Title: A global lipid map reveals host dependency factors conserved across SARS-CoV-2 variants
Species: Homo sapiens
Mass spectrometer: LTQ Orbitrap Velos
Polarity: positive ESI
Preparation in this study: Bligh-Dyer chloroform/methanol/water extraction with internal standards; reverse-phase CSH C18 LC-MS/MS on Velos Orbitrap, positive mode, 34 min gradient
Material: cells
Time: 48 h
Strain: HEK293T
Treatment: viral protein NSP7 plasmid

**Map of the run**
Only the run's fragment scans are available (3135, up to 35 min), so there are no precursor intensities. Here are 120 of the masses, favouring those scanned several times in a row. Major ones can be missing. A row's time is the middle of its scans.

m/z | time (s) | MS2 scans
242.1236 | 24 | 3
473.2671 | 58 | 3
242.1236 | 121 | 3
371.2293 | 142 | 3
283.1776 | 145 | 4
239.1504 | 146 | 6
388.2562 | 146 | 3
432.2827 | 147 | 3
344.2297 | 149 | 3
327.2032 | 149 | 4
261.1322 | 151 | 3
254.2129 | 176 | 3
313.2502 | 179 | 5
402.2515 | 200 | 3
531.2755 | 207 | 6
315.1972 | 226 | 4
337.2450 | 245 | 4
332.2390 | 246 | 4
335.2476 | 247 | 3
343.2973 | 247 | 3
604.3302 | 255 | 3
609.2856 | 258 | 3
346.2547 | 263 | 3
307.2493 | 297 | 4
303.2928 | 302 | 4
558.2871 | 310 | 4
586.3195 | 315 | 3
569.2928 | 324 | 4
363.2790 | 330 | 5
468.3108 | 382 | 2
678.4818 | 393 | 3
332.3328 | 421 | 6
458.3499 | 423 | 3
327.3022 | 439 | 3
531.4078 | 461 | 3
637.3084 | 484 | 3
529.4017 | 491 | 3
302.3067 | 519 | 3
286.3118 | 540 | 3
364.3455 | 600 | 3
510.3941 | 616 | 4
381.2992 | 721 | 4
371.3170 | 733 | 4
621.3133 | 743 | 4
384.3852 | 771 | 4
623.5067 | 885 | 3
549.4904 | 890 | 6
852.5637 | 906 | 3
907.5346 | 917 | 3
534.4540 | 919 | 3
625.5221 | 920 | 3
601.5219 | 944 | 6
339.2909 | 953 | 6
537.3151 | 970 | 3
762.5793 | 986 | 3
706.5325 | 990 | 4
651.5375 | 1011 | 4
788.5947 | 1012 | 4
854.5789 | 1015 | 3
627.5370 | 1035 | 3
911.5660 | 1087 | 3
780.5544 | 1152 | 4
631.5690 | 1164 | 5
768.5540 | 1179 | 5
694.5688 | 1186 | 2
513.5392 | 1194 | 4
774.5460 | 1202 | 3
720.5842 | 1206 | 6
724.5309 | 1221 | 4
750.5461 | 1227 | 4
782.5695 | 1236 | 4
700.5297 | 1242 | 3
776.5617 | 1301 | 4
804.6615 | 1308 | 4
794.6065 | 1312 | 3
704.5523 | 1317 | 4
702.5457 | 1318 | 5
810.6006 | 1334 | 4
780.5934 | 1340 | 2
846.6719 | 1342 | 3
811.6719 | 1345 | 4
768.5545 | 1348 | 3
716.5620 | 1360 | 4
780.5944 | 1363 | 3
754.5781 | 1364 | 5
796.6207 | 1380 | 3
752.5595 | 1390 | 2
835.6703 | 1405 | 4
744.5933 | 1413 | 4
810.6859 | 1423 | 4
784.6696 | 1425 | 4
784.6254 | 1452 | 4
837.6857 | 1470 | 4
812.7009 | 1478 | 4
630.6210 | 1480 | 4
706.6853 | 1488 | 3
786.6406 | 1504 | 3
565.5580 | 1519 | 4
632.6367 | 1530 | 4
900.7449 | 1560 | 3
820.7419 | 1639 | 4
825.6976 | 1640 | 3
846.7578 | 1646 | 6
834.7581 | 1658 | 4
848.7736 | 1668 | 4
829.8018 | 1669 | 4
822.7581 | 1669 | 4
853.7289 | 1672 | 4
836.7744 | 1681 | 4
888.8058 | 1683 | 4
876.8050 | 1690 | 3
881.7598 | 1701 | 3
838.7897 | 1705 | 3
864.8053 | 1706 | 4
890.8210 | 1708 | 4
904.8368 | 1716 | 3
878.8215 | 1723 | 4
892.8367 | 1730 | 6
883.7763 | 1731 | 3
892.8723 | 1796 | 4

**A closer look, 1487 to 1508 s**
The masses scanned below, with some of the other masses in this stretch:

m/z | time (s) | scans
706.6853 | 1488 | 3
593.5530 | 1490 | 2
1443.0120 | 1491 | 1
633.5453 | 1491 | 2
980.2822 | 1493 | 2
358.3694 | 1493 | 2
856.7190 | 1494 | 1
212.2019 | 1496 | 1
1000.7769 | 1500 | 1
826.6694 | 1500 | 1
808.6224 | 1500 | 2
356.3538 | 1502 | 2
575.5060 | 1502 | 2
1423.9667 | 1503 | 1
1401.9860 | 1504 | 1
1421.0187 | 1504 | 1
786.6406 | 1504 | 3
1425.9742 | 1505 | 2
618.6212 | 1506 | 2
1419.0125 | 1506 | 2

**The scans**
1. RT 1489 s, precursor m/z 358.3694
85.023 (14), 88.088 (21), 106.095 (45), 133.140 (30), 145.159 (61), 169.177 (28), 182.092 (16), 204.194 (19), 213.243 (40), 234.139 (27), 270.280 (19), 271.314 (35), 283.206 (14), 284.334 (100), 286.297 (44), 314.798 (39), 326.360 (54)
The ion is C22H48NO2+.

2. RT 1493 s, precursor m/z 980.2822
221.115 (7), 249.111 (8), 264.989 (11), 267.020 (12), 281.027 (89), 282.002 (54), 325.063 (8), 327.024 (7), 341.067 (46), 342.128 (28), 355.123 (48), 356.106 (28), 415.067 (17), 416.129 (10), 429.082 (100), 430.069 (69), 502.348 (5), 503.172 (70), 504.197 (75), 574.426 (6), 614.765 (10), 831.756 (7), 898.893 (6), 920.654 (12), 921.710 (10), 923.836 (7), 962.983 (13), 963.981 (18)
Reads as siloxane background ion. A better scan would help confirm this.

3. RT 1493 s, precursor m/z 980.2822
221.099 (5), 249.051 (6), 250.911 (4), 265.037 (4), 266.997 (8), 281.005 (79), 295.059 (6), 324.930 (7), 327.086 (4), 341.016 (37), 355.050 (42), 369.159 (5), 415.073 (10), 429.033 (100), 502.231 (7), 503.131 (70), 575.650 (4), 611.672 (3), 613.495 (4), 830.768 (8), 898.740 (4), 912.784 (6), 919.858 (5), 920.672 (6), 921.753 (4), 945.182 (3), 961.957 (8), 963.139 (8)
Reads as siloxane background ion. A better scan would help confirm this.

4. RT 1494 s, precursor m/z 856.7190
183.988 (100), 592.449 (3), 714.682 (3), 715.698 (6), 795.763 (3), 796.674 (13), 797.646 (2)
Ion formula probably C50H99NO7P+.

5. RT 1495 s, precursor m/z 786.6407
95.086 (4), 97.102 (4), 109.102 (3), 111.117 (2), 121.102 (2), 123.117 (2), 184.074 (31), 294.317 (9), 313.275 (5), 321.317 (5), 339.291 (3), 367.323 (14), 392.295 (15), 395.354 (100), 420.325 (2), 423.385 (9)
Tentatively the lipid PE O-40:2 (C45H88NO7P, [M+H]+).
Peaks: 95.086 C7H11+; 97.102 C7H13+; 184.074 C5H15NO4P+; 294.317 C20H40N+; 313.275 C19H37O3+; 321.317 C22H41O+; 367.323 C23H43O3+; 392.295 C20H43NO4P+; 395.354 C25H47O3+; 423.385 C27H51O3+

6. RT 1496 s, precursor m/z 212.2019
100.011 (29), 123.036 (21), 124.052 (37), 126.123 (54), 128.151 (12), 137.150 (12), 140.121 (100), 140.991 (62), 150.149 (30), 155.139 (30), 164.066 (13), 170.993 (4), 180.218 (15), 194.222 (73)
The ion is C13H26NO+. Much of the strong signal is not assigned to this ion.

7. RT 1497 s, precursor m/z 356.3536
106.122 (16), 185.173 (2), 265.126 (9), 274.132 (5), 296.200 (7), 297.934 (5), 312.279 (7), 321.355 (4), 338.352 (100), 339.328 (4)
The ion is C22H46NO2+. Much of the strong signal is not assigned to this ion.

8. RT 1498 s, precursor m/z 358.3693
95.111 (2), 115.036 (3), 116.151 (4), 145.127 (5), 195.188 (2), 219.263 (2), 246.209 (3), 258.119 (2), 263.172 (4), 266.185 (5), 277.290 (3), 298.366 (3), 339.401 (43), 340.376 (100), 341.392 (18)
The ion is C22H48NO2+. Much of the strong signal is not assigned to this ion.

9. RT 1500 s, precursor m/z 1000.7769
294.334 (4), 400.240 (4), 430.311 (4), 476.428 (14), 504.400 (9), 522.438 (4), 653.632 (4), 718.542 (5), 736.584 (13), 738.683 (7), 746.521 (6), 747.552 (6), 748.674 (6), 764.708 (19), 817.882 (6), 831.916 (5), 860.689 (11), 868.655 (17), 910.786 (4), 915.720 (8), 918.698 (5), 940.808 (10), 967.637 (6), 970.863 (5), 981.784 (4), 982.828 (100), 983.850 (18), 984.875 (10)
Ion formula probably C60H107NO8P+. A better scan would help confirm this.

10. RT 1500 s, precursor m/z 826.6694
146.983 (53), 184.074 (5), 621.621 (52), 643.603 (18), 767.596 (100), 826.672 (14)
Likely formula C46H94NO7P ([M+Na]+, ion C46H94NNaO7P+).
Peaks: 146.983 C2H5NaO4P+; 621.621 C41H81O3+; 643.603 C41H80NaO3+; 767.596 C43H85NaO7P+; 826.672 precursor

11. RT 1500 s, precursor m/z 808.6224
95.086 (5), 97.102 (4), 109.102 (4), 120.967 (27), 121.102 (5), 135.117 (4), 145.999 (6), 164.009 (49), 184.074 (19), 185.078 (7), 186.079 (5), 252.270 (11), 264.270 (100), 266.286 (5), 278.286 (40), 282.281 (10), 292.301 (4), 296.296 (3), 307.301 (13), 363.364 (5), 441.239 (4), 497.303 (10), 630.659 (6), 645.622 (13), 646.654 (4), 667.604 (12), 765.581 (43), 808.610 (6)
Comes out with scan 5, and together they fit one molecule, C45H88NO7P, as [M+H]+ there and [M+Na]+ here. From this scan alone: Ion formula probably C47H87NO7P+. A better scan would help confirm this.
Peaks: 95.086 C7H11+; 97.102 C7H13+; 109.102 C8H13+; 121.102 C9H13+; 184.074 C5H15NO4P+; 252.270 C17H34N+; 264.270 C18H34N+; 266.286 C18H36N+; 278.286 C19H36N+; 282.281 C18H36NO+; 307.301 C21H39O+; 363.364 C25H47O+; 630.659 C43H84NO+; 645.622 C43H81O3+; 646.654 C43H84NO2+; 667.604 C45H79O3+; 765.581 C45H82O7P+

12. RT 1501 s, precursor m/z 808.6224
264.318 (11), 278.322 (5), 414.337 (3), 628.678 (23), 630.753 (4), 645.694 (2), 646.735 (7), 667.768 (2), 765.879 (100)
Comes out with scan 5, and the two masses fit one molecule, C45H88NO7P, as [M+H]+ there and [M+Na]+ here. Without that clue: Ion formula probably C47H87NO7P+. A better scan would help confirm this. Much of the strong signal is not assigned to this ion.

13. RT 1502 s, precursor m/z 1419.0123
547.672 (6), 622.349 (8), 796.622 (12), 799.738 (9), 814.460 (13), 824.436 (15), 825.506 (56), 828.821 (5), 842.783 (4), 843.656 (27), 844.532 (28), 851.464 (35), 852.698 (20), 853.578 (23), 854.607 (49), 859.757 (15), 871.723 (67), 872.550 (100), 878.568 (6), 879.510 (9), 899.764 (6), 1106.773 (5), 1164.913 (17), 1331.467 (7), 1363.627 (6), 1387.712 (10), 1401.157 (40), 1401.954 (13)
Ion formula probably C77H146NO17P2+. Much of the strong signal is not assigned to this ion.

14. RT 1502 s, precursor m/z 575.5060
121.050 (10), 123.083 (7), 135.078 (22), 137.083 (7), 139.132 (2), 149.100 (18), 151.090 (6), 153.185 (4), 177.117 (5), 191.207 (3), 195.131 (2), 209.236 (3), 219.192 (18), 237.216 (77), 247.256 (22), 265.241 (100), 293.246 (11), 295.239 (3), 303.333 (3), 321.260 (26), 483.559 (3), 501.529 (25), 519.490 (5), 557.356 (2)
Ion formula probably C37H67O4+. A better scan would help confirm this. Much of the strong signal is not assigned to this ion.

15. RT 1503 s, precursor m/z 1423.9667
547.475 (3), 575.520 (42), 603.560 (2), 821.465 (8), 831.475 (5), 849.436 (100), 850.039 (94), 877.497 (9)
Ion formula probably C77H142NaO17P2+. A better scan would help confirm this. Much of the strong signal is not assigned to this ion.

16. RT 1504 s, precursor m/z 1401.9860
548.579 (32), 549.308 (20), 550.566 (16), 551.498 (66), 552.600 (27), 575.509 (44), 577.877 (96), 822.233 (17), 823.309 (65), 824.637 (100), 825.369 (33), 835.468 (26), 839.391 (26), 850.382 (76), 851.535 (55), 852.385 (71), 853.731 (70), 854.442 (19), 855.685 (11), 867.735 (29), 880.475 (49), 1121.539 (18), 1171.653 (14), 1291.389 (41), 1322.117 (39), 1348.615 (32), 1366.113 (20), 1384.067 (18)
Ion formula probably C77H143O17P2+. This ion alone may not settle the call. Much of the strong signal is not assigned to this ion.

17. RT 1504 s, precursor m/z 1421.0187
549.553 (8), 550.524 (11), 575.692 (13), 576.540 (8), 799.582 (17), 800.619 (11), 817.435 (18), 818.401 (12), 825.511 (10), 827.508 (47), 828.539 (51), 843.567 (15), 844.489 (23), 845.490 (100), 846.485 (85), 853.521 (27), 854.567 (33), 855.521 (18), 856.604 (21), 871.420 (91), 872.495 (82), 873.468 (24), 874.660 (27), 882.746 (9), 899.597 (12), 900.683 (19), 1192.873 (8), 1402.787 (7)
Ion formula probably C77H146NO17P2+. The selected precursor is its M+2 isotope peak.

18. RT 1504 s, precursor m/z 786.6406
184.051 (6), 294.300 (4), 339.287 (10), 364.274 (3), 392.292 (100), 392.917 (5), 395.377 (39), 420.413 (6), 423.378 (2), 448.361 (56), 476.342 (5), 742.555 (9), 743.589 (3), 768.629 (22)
The ion is C45H89NO7P+. A better scan would help confirm this.

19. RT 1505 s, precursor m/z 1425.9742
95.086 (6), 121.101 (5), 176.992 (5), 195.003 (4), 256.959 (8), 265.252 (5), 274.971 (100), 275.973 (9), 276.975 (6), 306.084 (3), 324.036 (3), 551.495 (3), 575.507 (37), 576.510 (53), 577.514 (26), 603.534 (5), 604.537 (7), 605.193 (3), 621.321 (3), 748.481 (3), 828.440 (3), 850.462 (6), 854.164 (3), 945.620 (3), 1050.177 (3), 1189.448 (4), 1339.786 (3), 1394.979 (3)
Ion formula probably C77H142NaO17P2+. The selected precursor is its M+2 isotope peak.

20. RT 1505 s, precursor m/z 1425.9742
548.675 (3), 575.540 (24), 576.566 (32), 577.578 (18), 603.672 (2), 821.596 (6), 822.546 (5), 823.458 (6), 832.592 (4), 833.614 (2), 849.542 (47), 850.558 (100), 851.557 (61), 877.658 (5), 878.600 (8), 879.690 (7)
Ion formula probably C77H142NaO17P2+. The selected precursor is its M+2 isotope peak.

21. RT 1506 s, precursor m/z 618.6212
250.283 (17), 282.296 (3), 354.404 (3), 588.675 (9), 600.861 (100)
Ion formula probably C41H80NO2+. A better scan would help confirm this. Much of the strong signal is not assigned to this ion.

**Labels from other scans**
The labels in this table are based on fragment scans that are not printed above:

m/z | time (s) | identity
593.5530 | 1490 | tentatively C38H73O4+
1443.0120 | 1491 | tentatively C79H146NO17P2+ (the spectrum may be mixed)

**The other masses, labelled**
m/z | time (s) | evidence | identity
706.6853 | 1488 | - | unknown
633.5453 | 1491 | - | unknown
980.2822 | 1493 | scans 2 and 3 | probably a siloxane background ion
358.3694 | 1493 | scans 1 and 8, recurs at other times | probably C22H48NO2+ (perhaps background, or a peak's tail)
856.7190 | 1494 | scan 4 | tentatively C50H99NO7P+
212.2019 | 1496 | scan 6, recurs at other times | probably C13H26NO+ (the spectrum may be mixed) (perhaps background, or a peak's tail)
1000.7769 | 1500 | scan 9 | tentatively C60H107NO8P+
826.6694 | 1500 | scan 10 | probably C46H94NO7P [M+Na]+
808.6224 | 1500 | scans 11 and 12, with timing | tentatively C47H87NO7P+, though it may just be [M+Na]+ of the molecule that gives 786.6406 (tentatively PE O-40:2)
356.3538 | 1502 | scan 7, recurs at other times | probably C22H46NO2+ (the spectrum may be mixed) (perhaps background, or a peak's tail)
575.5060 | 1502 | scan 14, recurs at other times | tentatively C37H67O4+ (the spectrum may be mixed) (perhaps background, or a peak's tail)
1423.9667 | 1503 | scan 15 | tentatively C77H142NaO17P2+ (the spectrum may be mixed)
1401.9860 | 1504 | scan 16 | tentatively C77H143O17P2+ (the spectrum may be mixed)
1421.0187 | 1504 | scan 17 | perhaps an isotope peak of C77H146NO17P2+
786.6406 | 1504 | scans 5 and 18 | tentatively PE O-40:2, C45H88NO7P [M+H]+
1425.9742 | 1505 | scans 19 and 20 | perhaps an isotope peak of C77H142NaO17P2+
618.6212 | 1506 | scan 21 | tentatively C41H80NO2+ (the spectrum may be mixed)
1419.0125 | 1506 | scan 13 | tentatively C77H146NO17P2+ (the spectrum may be mixed)